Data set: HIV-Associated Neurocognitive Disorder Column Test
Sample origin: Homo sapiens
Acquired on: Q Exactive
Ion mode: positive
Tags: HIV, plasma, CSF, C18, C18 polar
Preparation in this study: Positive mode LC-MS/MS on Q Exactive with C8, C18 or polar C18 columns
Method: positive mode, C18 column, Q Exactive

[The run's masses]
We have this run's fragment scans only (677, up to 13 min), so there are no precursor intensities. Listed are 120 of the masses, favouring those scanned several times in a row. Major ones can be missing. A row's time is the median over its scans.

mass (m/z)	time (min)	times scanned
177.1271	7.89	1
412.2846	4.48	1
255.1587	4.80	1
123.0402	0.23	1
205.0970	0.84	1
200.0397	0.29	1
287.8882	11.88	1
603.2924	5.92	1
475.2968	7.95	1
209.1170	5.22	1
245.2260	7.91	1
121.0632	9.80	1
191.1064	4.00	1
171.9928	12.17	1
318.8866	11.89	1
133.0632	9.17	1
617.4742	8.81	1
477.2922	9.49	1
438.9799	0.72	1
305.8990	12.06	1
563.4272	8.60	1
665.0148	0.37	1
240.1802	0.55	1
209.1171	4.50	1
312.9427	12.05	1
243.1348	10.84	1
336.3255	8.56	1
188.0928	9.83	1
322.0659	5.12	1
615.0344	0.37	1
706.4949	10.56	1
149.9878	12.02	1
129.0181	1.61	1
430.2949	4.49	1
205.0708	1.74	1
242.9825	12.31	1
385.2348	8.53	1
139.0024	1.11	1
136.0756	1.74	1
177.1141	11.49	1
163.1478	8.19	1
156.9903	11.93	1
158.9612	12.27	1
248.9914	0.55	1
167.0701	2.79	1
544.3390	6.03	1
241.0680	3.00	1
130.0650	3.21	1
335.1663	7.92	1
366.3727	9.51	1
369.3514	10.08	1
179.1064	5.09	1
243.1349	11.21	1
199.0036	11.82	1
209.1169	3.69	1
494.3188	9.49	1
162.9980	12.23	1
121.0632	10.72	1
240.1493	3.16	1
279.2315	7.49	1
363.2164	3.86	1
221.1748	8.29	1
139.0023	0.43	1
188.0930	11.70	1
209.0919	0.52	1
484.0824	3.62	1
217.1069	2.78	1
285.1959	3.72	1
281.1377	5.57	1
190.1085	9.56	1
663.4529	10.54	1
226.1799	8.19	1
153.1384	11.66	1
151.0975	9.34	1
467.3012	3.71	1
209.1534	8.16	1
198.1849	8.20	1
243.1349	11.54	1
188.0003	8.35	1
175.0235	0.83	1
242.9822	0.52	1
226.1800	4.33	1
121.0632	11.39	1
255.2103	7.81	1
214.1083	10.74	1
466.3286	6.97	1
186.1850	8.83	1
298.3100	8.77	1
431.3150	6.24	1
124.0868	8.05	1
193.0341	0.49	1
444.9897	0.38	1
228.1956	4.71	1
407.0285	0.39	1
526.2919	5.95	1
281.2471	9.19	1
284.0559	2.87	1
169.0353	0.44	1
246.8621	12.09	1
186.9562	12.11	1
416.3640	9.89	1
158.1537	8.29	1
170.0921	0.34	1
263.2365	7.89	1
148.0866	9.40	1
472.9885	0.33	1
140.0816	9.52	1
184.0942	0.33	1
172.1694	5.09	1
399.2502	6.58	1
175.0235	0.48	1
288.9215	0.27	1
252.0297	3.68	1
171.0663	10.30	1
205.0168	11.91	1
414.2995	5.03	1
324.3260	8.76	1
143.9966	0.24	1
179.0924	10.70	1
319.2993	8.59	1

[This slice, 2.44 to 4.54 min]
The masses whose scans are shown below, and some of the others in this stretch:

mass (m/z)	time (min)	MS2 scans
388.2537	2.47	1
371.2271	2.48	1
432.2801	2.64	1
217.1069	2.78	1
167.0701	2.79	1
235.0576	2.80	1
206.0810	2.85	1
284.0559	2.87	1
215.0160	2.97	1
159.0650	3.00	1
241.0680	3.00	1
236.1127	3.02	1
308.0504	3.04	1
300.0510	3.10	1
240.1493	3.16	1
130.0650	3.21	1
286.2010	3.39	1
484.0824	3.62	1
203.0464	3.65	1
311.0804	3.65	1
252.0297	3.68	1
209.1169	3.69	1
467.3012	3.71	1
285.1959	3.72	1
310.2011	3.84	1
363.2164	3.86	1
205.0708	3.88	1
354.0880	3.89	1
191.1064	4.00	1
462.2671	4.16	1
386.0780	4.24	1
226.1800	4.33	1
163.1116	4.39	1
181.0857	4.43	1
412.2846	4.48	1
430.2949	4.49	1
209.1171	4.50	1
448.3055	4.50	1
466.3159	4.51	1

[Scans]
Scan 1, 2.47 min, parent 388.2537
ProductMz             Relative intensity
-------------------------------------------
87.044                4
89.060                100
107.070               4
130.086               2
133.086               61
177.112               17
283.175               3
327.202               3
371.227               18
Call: C16H34O9, seen as [M+NH4]+; assigned to Octaethylene glycol, OCCOCCOCCOCCOCCOCCOCCOCCO. Likely class: Organooxygen compounds.
Annotated peaks: 371.227 C16H35O9+ (loss of NH3); 177.112 C8H17O4+ (*CCOCCOCCOCCO); 133.086 C6H13O3+ (*CCOCCOCCO); 107.070 C4H11O3+ (*OCCOCCO); 89.060 C4H9O2+ (*CCOCCO); 87.044 C4H7O2+
Possible structures for C16H34O9 [M+NH4]+ (probability): 90% Octaethylene glycol, OCCOCCOCCOCCOCCOCCOCCOCCO; 10% other

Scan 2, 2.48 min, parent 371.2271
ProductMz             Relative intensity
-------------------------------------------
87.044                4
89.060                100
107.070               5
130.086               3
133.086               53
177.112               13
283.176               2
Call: Comes out with scan 1, and the two masses fit one molecule, C16H34O9, as [M+NH4]+ there and [M+H]+ here. C16H34O9, seen as [M+H]+; assigned to Octaethylene glycol, OCCOCCOCCOCCOCCOCCOCCOCCO.
Annotated peaks: 177.112 C8H17O4+ (*CCOCCOCCOCCO); 133.086 C6H13O3+ (*CCOCCOCCO); 107.070 C4H11O3+ (*OCCOCCO); 89.060 C4H9O2+ (*CCOCCO)
Possible structures for C16H34O9 [M+H]+ (probability): 92% Octaethylene glycol, OCCOCCOCCOCCOCCOCCOCCOCCO; 8% other

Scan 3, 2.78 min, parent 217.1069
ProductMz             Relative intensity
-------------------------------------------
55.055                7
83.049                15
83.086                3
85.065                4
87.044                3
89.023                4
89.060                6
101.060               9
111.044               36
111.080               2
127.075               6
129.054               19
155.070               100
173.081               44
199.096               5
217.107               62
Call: Ion formula C10H17O5+; adduct and structure open.
Annotated peaks: 217.107 C10H17O5+ (precursor); 199.096 C10H15O4+ (loss of H2O); 173.081 C8H13O4+ (loss of C2H4O); 155.070 C8H11O3+ (loss of C2H6O2); 129.054 C6H9O3+ (loss of C4H8O2); 127.075 C7H11O2+ (loss of C3H6O3); 111.044 C6H7O2+; 101.060 C5H9O2+; 89.060 C4H9O2+; 83.049 C5H7O+; 55.055 C4H7+

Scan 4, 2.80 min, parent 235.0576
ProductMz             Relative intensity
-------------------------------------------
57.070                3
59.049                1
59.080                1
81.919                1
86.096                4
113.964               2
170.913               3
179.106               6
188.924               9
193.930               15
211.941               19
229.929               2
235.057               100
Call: Fragments with one fitting formula: 86.096 C5H12N+, 59.049 C3H7O+, 57.070 C4H9+. Possible markers: 86.096 (leucine or isoleucine immonium).

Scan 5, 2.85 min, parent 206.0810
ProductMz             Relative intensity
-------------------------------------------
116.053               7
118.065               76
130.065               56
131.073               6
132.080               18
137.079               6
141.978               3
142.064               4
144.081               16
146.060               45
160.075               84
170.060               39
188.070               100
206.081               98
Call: [M+H]+ of Indolelactic acid (C11H11NO3); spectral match. O=C(O)C(O)Cc1c[nH]c2ccccc12.
Annotated peaks: 206.081 C11H12NO3+ (precursor); 188.070 C11H10NO2+ (loss of H2O); 170.060 C11H8NO+ (loss of 2 H2O); 160.075 C10H10NO+ (loss of CH2O2); 146.060 C9H8NO+ (loss of C2H4O2); 144.081 C10H10N+ (loss of CH2O3); 142.064 C10H8N+ (loss of CH2O2 + H2O); 132.080 C9H10N+ (*Cc1c[nH]c2ccccc12); 130.065 C9H8N+ indolylmethyl (quinolinium); 118.065 C8H8N+ (*c1c[nH]c2ccccc12)

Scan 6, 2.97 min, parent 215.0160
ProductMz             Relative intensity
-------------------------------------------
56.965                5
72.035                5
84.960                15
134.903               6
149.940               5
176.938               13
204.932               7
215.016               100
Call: Reads as inorganic or metal-containing ion.

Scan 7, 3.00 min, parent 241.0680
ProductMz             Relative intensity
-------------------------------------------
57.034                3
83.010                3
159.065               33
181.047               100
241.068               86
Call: C9H14O6, seen as [M+Na]+; assigned to triacetin, CC(=O)OCC(COC(C)=O)OC(C)=O.
Annotated peaks: 241.068 C9H14NaO6+ (precursor); 181.047 C7H10NaO4+ (loss of C2H4O2); 159.065 C7H11O4+ (loss of C2H3NaO2)
Possible structures for C9H14O6 [M+Na]+ (probability): 91% triacetin, CC(=O)OCC(COC(C)=O)OC(C)=O; 9% other

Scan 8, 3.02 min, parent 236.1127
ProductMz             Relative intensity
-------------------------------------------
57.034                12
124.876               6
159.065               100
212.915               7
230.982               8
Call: Appears at about the same time as scan 7, and the two masses fit one molecule, C9H14O6, as [M+Na]+ there and [M+NH4]+ here. That would make the ion C9H18NO6+.
Annotated peaks: 159.065 C7H11O4+ (loss of C2H7NO2); 57.034 C3H5O+
Possible structures for C9H14O6 [M+NH4]+ (probability): 44% triacetin, CC(=O)OCC(COC(C)=O)OC(C)=O; 56% other

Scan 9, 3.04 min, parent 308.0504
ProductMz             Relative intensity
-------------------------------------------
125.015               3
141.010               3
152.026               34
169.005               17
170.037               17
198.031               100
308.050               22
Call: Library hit: Clopidogrel carboxylic acid; C15H14ClNO2S; [M+H]+; O=C(O)C(c1ccccc1Cl)N1CCc2sccc2C1.
Annotated peaks: 308.050 C15H15ClNO2S+ (precursor); 198.031 C9H9ClNO2+; 170.037 C8H9ClNO+; 169.005 C8H6ClO2+ (*C(C(=O)O)c1ccccc1Cl); 152.026 C8H7ClN+; 141.010 C7H6ClO+; 125.015 C7H6Cl+ chlorobenzyl

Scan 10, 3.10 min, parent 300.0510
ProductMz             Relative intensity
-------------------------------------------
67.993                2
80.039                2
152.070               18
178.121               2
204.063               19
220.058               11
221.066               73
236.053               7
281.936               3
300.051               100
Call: Tentative composition C10H15NNaO6S+.
Annotated peaks: 300.051 C10H15NNaO6S+ (precursor); 236.053 C9H11NNaO5+ (loss of CH4OS); 221.066 C9H12NNaO4+•; 220.058 C9H11NNaO4+ (loss of CH4O2S); 204.063 C9H11NNaO3+ (loss of CH4O3S); 152.070 C8H10NO2+

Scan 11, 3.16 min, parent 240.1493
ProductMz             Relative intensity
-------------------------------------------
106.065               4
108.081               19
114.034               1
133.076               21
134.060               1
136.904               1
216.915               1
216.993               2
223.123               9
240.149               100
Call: C15H17N3, seen as [M+H]+; assigned to Ditolylguanidine, Cc1ccccc1N=C(N)Nc1ccccc1C.
Annotated peaks: 240.149 C15H18N3+ (precursor); 223.123 C15H15N2+ (loss of NH3); 133.076 C8H9N2+ (*C(N)=Nc1ccccc1C); 108.081 C7H10N+ (*Nc1ccccc1C); 106.065 C7H8N+ (*Nc1ccccc1C)
Possible structures for C15H17N3 [M+H]+ (probability): 95% Ditolylguanidine, Cc1ccccc1N=C(N)Nc1ccccc1C; 5% other

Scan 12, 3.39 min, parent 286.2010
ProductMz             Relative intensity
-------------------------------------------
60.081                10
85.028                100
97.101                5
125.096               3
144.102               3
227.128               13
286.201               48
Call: Ion formula C15H28NO4+; adduct and structure open.
Annotated peaks: 286.201 C15H28NO4+ (precursor); 227.128 C12H19O4+ (loss of C3H9N); 97.101 C7H13+; 85.028 C4H5O2+; 60.081 C3H10N+

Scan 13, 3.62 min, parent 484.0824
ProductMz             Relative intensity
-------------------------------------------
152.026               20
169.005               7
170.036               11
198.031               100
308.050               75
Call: Likely O=C(O)C1OC(OC(=O)C(c2ccccc2Cl)N2CCc3sccc3C2)C(O)C(O)C1O or a close isomer (C21H22ClNO8S, [M+H]+).
Annotated peaks: 308.050 C15H15ClNO2S+; 198.031 C9H9ClNO2+; 170.036 C8H9ClNO+; 169.005 C8H6ClO2+; 152.026 C8H7ClN+

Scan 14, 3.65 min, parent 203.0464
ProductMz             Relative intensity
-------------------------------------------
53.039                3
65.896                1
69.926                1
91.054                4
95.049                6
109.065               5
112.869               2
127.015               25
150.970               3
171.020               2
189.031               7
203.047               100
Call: Formula candidates: C8H12O4P+, score 0.65. Top candidate: [M+H]+ of C8H11O4P. If C8H12O4P+: assigned ions: 189.031 C7H10O4P+, 171.020 C7H8O3P+, 127.015 C2H8O4P+, 109.065 C7H9O+, 95.049 C6H7O+, 91.054 C7H7+, 53.039 C4H5+.

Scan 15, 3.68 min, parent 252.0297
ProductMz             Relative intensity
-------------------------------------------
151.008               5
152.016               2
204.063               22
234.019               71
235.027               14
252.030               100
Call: Formula candidates: C9H11NNaO4S+, score 0.32. Neutral losses: H2O to 234.019.

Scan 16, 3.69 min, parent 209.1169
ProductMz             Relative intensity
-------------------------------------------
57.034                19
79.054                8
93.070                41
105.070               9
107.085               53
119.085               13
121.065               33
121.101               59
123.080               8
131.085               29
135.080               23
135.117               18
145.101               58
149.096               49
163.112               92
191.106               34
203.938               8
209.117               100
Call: Ion C12H17O3+, likely [M+H]+ of C12H16O3; structure open.
Annotated peaks: 209.117 C12H17O3+ (precursor); 191.106 C12H15O2+ (loss of H2O); 163.112 C11H15O+ (loss of CH2O2); 149.096 C10H13O+ (loss of C2H4O2); 145.101 C11H13+ (loss of CH2O2 + H2O); 135.117 C10H15+ (loss of C2H2O3); 135.080 C9H11O+ (loss of C3H6O2); 131.085 C10H11+ (loss of C2H6O3); 123.080 C8H11O+ (loss of C4H6O2); 121.101 C9H13+ (loss of C3H4O3); 121.065 C8H9O+ (loss of C4H8O2); 119.085 C9H11+ (loss of C3H6O3); 107.085 C8H11+; 105.070 C8H9+; 93.070 C7H9+; 79.054 C6H7+; 57.034 C3H5O+

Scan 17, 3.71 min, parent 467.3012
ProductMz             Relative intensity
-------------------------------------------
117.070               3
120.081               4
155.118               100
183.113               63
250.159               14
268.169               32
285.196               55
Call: Tentatively CC(C)C(C(=O)NC(Cc1ccccc1)CC(O)C(N)Cc1ccccc1)N1CCCNC1=O (C27H38N4O3, [M+H]+).
Annotated peaks: 285.196 C18H25N2O+; 268.169 C18H22NO+; 250.159 C18H20N+; 183.113 C9H15N2O2+; 155.118 C8H15N2O+
Possible structures for C27H38N4O3 [M+H]+ (probability): 56% CC(C)C(C(=O)NC(Cc1ccccc1)CC(O)C(N)Cc1ccccc1)N1CCCNC1=O; 44% other

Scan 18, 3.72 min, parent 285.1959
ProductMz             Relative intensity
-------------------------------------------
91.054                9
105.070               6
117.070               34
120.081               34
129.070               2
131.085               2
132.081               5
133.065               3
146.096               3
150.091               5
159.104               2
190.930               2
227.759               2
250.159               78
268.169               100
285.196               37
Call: Ion formula C18H25N2O+; adduct and structure open.
Annotated peaks: 285.196 C18H25N2O+ (precursor); 268.169 C18H22NO+ (loss of NH3); 250.159 C18H20N+ (loss of H2O + NH3); 150.091 C9H12NO+; 132.081 C9H10N+; 120.081 C8H10N+; 117.070 C9H9+; 105.070 C8H9+; 91.054 C7H7+

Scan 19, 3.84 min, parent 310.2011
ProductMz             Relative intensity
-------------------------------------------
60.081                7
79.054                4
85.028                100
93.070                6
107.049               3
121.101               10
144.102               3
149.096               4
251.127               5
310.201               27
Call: Level 3: CAR 10:3 | C17H27NO4 | [M+H]+.
Annotated peaks: 310.201 C17H28NO4+ (precursor); 251.127 C14H19O4+ (loss of C3H9N); 121.101 C9H13+; 93.070 C7H9+; 85.028 C4H5O2+; 79.054 C6H7+; 60.081 C3H10N+

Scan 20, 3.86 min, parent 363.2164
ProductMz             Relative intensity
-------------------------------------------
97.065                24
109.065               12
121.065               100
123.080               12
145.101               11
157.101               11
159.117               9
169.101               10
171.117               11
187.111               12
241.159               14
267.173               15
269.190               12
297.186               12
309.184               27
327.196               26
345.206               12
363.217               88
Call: [M+H]+ of Hydrocortisone (C21H30O5); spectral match. CC12CCC(=O)C=C1CCC1C2C(O)CC2(C)C1CCC2(O)C(=O)CO.
Annotated peaks: 363.217 C21H31O5+ (precursor); 345.206 C21H29O4+ (loss of H2O); 327.196 C21H27O3+ (loss of 2 H2O); 309.184 C21H25O2+ (loss of 3 H2O); 297.186 C20H25O2+; 269.190 C19H25O+ (loss of C2H6O4); 241.159 C17H21O+; 187.111 C13H15O+; 171.117 C13H15+; 169.101 C13H13+; 159.117 C12H15+; 157.101 C12H13+; 145.101 C11H13+; 123.080 C8H11O+; 121.065 C8H9O+; 109.065 C7H9O+; 97.065 C6H9O+

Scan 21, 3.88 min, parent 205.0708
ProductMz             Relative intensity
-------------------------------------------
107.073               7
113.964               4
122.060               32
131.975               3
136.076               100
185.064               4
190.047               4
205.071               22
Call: Fragments with one fitting formula: 136.076 C8H10NO+, 122.060 C7H8NO+. Possible markers: 136.076 (tyrosine immonium).

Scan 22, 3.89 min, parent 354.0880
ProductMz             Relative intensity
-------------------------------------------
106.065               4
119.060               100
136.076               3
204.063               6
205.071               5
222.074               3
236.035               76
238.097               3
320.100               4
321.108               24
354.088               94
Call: Likely Cc1c(OCC(F)(F)F)ccnc1CSc1nc2ccccc2[nH]1 (C16H14F3N3OS, [M+H]+).
Annotated peaks: 354.088 C16H15F3N3OS+ (precursor); 321.108 C16H14F3N3O+•; 320.100 C16H13F3N3O+ (loss of H2S); 236.035 C9H9F3NOS+ (*SCc1nccc(OCC(F)(F)F)c1C); 204.063 C9H9F3NO+ (*Cc1nccc(OCC(F)(F)F)c1C); 119.060 C7H7N2+ (*c1nc2ccccc2[nH]1)
Possible structures for C16H14F3N3OS [M+H]+ (probability): 82% Cc1c(OCC(F)(F)F)ccnc1CSc1nc2ccccc2[nH]1; 18% other

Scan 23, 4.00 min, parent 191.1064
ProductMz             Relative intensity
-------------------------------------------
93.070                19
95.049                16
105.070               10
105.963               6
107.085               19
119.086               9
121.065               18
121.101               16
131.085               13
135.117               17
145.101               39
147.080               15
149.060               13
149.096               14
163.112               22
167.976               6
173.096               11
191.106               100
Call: Ion formula C12H15O2+; adduct and structure open.
Annotated peaks: 191.106 C12H15O2+ (precursor); 173.096 C12H13O+ (loss of H2O); 163.112 C11H15O+ (loss of CO); 149.096 C10H13O+ (loss of C2H2O); 149.060 C9H9O2+ (loss of C3H6); 147.080 C10H11O+ (loss of C2H4O); 145.101 C11H13+ (loss of CH2O2); 135.117 C10H15+ (loss of C2O2); 131.085 C10H11+ (loss of C2H4O2); 121.101 C9H13+ (loss of C3H2O2); 121.065 C8H9O+ (loss of C4H6O); 119.086 C9H11+ (loss of C3H4O2); 107.085 C8H11+ (loss of C4H4O2); 105.070 C8H9+ (loss of C4H6O2); 95.049 C6H7O+ (loss of C6H8O); 93.070 C7H9+ (loss of C5H6O2)

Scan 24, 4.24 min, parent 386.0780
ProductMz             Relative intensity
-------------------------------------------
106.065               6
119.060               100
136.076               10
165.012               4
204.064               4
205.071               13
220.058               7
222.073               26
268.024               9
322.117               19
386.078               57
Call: Likely Cc1c(OCC(F)(F)F)ccnc1CS(=O)(=O)c1nc2ccccc2[nH]1 (C16H14F3N3O3S, [M+H]+).
Annotated peaks: 386.078 C16H15F3N3O3S+ (precursor); 322.117 C16H15F3N3O+ (loss of O2S); 205.071 C9H10F3NO+•; 136.076 C8H10NO+; 119.060 C7H7N2+ (*c1nc2ccccc2[nH]1); 106.065 C7H8N+
Possible structures for C16H14F3N3O3S [M+H]+ (probability): 86% Cc1c(OCC(F)(F)F)ccnc1CS(=O)(=O)c1nc2ccccc2[nH]1; 6% Cc1c(OCC(F)(F)F)cc[n+]([O-])c1CS(=O)c1nc2ccccc2[nH]1; 8% other

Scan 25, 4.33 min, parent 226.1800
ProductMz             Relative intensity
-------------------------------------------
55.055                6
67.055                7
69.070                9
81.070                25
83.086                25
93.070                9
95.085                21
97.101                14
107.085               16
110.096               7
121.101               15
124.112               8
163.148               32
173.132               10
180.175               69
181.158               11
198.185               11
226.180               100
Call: Ion formula C13H24NO2+; adduct and structure open.
Annotated peaks: 226.180 C13H24NO2+ (precursor); 198.185 C12H24NO+ (loss of CO); 181.158 C12H21O+ (loss of CH3NO); 180.175 C12H22N+ (loss of CH2O2); 173.132 C13H17+ (loss of 2 H2O + NH3); 163.148 C12H19+ (loss of CH5NO2); 124.112 C8H14N+; 121.101 C9H13+; 110.096 C7H12N+; 107.085 C8H11+; 97.101 C7H13+; 95.085 C7H11+; 93.070 C7H9+; 83.086 C6H11+; 81.070 C6H9+; 69.070 C5H9+; 67.055 C5H7+; 55.055 C4H7+
Possible structures (probability): 9% 13-amino-13-oxotridecanoic acid, NC(=O)CCCCCCCCCCCC(=O)O as [M+H-H2O]+ (in silico); 3% azacyclotetradecane-2,14-dione, O=C1CCCCCCCCCCCC(=O)N1 as [M+H]+; 3% 12-(methylamino)-12-oxododecanoic acid, CNC(=O)CCCCCCCCCCC(=O)O as [M+H-H2O]+; 85% other

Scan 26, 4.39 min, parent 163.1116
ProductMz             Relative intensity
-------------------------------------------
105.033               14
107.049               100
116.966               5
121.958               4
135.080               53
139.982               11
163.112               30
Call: Ion formula C11H15O+; adduct and structure open.
Annotated peaks: 163.112 C11H15O+ (precursor); 135.080 C9H11O+ (loss of C2H4); 107.049 C7H7O+ (loss of C4H8); 105.033 C7H5O+ (loss of C4H10)

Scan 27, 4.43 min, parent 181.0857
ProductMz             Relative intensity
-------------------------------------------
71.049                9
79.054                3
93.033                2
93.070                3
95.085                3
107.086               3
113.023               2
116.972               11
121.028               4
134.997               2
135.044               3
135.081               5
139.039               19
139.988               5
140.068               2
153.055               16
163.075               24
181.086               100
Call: Ion C10H13O3+, likely [M+H]+ of C10H12O3; structure open.
Annotated peaks: 181.086 C10H13O3+ (precursor); 163.075 C10H11O2+ (loss of H2O); 153.055 C8H9O3+ (loss of C2H4); 139.039 C7H7O3+ (loss of C3H6); 135.081 C9H11O+ (loss of CH2O2); 135.044 C8H7O2+ (loss of C2H6O); 121.028 C7H5O2+ (loss of C3H8O); 113.023 C5H5O3+ (loss of C5H8); 107.086 C8H11+ (loss of C2H2O3); 95.085 C7H11+ (loss of C3H2O3); 93.070 C7H9+ (loss of C3H4O3); 93.033 C6H5O+ (loss of C4H8O2); 79.054 C6H7+; 71.049 C4H7O+
Possible structures for C10H12O3 [M+H]+ (probability): 7% 1-(2,4-Dihydroxyphenyl)-1-butanone, CCCC(=O)c1ccc(O)cc1O; 5% 4-hydroxy-6-[(E)-pent-1-enyl]pyran-2-one, CCCC=Cc1cc(O)cc(=O)o1; 88% other

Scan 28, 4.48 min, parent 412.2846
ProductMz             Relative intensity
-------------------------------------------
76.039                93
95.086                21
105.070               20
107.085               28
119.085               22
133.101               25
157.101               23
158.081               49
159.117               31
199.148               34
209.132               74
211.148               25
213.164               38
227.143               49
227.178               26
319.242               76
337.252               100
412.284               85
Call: Ion formula C26H38NO3+; adduct and structure open. May be an in-source fragment.
Annotated peaks: 412.284 C26H38NO3+ (precursor); 337.252 C24H33O+ (loss of C2H5NO2); 319.242 C24H31+ (loss of C2H7NO3); 227.178 C17H23+; 227.143 C16H19O+; 213.164 C16H21+; 211.148 C16H19+; 209.132 C16H17+; 199.148 C15H19+; 159.117 C12H15+; 158.081 C7H12NO3+; 157.101 C12H13+; 133.101 C10H13+; 119.085 C9H11+; 107.085 C8H11+; 105.070 C8H9+; 95.086 C7H11+; 76.039 C2H6NO2+

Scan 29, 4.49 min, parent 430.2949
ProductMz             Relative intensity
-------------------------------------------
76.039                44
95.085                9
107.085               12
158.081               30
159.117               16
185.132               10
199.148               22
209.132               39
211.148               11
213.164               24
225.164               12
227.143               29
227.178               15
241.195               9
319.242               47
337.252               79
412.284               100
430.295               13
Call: Neutral formula C26H43NO6 ([M+H-2H2O]+); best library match glycocholic acid, SMILES CC(CCC(=O)NCC(=O)O)C1CCC2C3C(O)CC4CC(O)CCC4(C)C3CC(O)C12C.
Annotated peaks: 430.295 C26H40NO4+ (precursor); 412.284 C26H38NO3+ (loss of H2O); 337.252 C24H33O+ (loss of C2H7NO3); 319.242 C24H31+; 241.195 C18H25+; 227.178 C17H23+; 227.143 C16H19O+; 225.164 C17H21+; 213.164 C16H21+; 211.148 C16H19+; 209.132 C16H17+; 199.148 C15H19+; 185.132 C14H17+; 159.117 C12H15+; 158.081 C7H12NO3+ (*C(C)CCC(=O)NCC(=O)O); 107.085 C8H11+; 95.085 C7H11+; 76.039 C2H6NO2+

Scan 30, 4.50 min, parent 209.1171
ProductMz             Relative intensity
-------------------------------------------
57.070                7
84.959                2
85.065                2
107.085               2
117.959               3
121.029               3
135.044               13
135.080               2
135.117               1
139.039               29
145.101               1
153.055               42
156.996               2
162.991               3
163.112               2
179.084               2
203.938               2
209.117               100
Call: Ion formula C12H17O3+; adduct and structure open.
Annotated peaks: 209.117 C12H17O3+ (precursor); 153.055 C8H9O3+ (loss of C4H8); 139.039 C7H7O3+ (loss of C5H10); 135.044 C8H7O2+ (loss of C4H10O); 121.029 C7H5O2+ (loss of C5H12O); 107.085 C8H11+; 85.065 C5H9O+; 57.070 C4H9+
Possible structures for C12H16O3 [M+H]+ (probability): 10% 1-(2,4-dihydroxyphenyl)-3-methylpentan-1-one, CCC(C)CC(=O)c1ccc(O)cc1O; 3% 1-(2,4-dihydroxyphenyl)-3,3-dimethylbutan-1-one, CC(C)(C)CC(=O)c1ccc(O)cc1O; 87% other

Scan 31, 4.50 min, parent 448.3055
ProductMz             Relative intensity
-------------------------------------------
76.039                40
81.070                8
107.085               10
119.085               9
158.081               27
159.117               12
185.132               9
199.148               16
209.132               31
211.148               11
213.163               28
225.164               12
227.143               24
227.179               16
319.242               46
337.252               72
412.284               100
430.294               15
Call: Elutes with scan 29, and the two masses fit one molecule, C26H43NO6, as [M+H-2H2O]+ there and [M+H-H2O]+ here. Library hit: glycocholic acid; C26H43NO6; [M+H-H2O]+; CC(CCC(=O)NCC(=O)O)C1CCC2C3C(O)CC4CC(O)CCC4(C)C3CC(O)C12C.
Annotated peaks: 430.294 C26H40NO4+ (loss of H2O); 412.284 C26H38NO3+ (loss of 2 H2O); 337.252 C24H33O+; 319.242 C24H31+; 227.179 C17H23+; 227.143 C16H19O+; 225.164 C17H21+; 213.163 C16H21+; 211.148 C16H19+; 209.132 C16H17+; 199.148 C15H19+; 185.132 C14H17+; 159.117 C12H15+; 158.081 C7H12NO3+ (*C(C)CCC(=O)NCC(=O)O); 119.085 C9H11+; 107.085 C8H11+; 81.070 C6H9+; 76.039 C2H6NO2+

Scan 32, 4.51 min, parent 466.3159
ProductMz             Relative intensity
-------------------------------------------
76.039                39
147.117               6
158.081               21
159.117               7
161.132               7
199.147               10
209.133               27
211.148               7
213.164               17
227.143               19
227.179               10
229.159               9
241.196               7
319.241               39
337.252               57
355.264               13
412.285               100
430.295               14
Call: Comes out with scan 29, and the two masses fit one molecule, C26H43NO6, as [M+H-2H2O]+ there and [M+H]+ here. Neutral formula C26H43NO6 ([M+H]+); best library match glycocholic acid, SMILES CC(CCC(=O)NCC(=O)O)C1CCC2C3C(O)CC4CC(O)CCC4(C)C3CC(O)C12C.
Annotated peaks: 430.295 C26H40NO4+ (loss of 2 H2O); 412.285 C26H38NO3+ (loss of 3 H2O); 355.264 C24H35O2+; 337.252 C24H33O+; 319.241 C24H31+; 241.196 C18H25+; 229.159 C16H21O+; 227.179 C17H23+; 227.143 C16H19O+; 213.164 C16H21+; 211.148 C16H19+; 209.133 C16H17+; 199.147 C15H19+; 161.132 C12H17+; 159.117 C12H15+; 158.081 C7H12NO3+ (*C(C)CCC(=O)NCC(=O)O); 147.117 C11H15+; 76.039 C2H6NO2+

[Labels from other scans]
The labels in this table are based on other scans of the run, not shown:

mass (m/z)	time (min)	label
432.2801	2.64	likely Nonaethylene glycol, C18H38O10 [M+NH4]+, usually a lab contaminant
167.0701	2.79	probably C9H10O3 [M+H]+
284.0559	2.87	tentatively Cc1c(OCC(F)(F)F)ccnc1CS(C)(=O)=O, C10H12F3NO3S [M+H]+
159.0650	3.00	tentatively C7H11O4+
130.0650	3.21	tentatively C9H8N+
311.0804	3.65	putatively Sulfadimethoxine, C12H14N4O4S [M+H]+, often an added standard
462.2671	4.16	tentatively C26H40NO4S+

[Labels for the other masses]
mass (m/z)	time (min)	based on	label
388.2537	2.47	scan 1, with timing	probably [M+NH4]+ of the molecule that gives 371.2271 (Octaethylene glycol), usually a lab contaminant
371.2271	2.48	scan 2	Octaethylene glycol, C16H34O9 [M+H]+, usually a lab contaminant
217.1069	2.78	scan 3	C10H17O5+
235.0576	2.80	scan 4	no label
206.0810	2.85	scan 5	putatively Indolelactic acid, C11H11NO3 [M+H]+
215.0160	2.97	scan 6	probably an inorganic or metal-containing ion
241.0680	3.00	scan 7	triacetin, C9H14O6 [M+Na]+
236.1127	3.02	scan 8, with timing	probably [M+NH4]+ of the molecule that gives 241.0680 (triacetin)
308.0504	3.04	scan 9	putatively Clopidogrel carboxylic acid, C15H14ClNO2S [M+H]+
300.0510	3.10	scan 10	tentatively C10H15NNaO6S+
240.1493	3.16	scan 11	Ditolylguanidine, C15H17N3 [M+H]+, usually a lab contaminant
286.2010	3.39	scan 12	C15H28NO4+
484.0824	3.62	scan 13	likely O=C(O)C1OC(OC(=O)C(c2ccccc2Cl)N2CCc3sccc3C2)C(O)C(O)C1O or an isomer, C21H22ClNO8S [M+H]+
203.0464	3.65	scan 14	no label
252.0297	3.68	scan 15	no label
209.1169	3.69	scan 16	probably C12H16O3 [M+H]+
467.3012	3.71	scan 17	tentatively CC(C)C(C(=O)NC(Cc1ccccc1)CC(O)C(N)Cc1ccccc1)N1CCCNC1=O, C27H38N4O3 [M+H]+
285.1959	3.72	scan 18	C18H25N2O+
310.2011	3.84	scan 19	CAR 10:3, C17H27NO4 [M+H]+
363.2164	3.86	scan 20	putatively Hydrocortisone, C21H30O5 [M+H]+
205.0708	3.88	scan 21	no label
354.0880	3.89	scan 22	likely Cc1c(OCC(F)(F)F)ccnc1CSc1nc2ccccc2[nH]1, C16H14F3N3OS [M+H]+
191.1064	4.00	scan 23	C12H15O2+
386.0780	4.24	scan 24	likely Cc1c(OCC(F)(F)F)ccnc1CS(=O)(=O)c1nc2ccccc2[nH]1, C16H14F3N3O3S [M+H]+
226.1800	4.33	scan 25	C13H24NO2+
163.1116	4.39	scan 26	C11H15O+
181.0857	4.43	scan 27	probably C10H12O3 [M+H]+
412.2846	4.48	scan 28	C26H38NO3+
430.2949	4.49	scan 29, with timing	probably [M+H-2H2O]+ of the molecule that gives 466.3159 (putatively glycocholic acid)
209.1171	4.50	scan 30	C12H17O3+
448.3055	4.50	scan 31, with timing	probably [M+H-H2O]+ of the molecule that gives 466.3159 (putatively glycocholic acid)
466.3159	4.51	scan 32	putatively glycocholic acid, C26H43NO6 [M+H]+

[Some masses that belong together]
- At 2.48 min, 2 masses probably come from one molecule, Octaethylene glycol (C16H34O9), usually a lab contaminant: 371.2271 [M+H]+ and 388.2537 [M+NH4]+.
- At 3.00 min, 2 masses probably come from one molecule, triacetin (C9H14O6): 241.0680 [M+Na]+ and 236.1127 [M+NH4]+.
- At 4.51 min, 3 masses probably come from one molecule, putatively glycocholic acid (C26H43NO6): 466.3159 [M+H]+, 448.3055 [M+H-H2O]+ and 430.2949 [M+H-2H2O]+.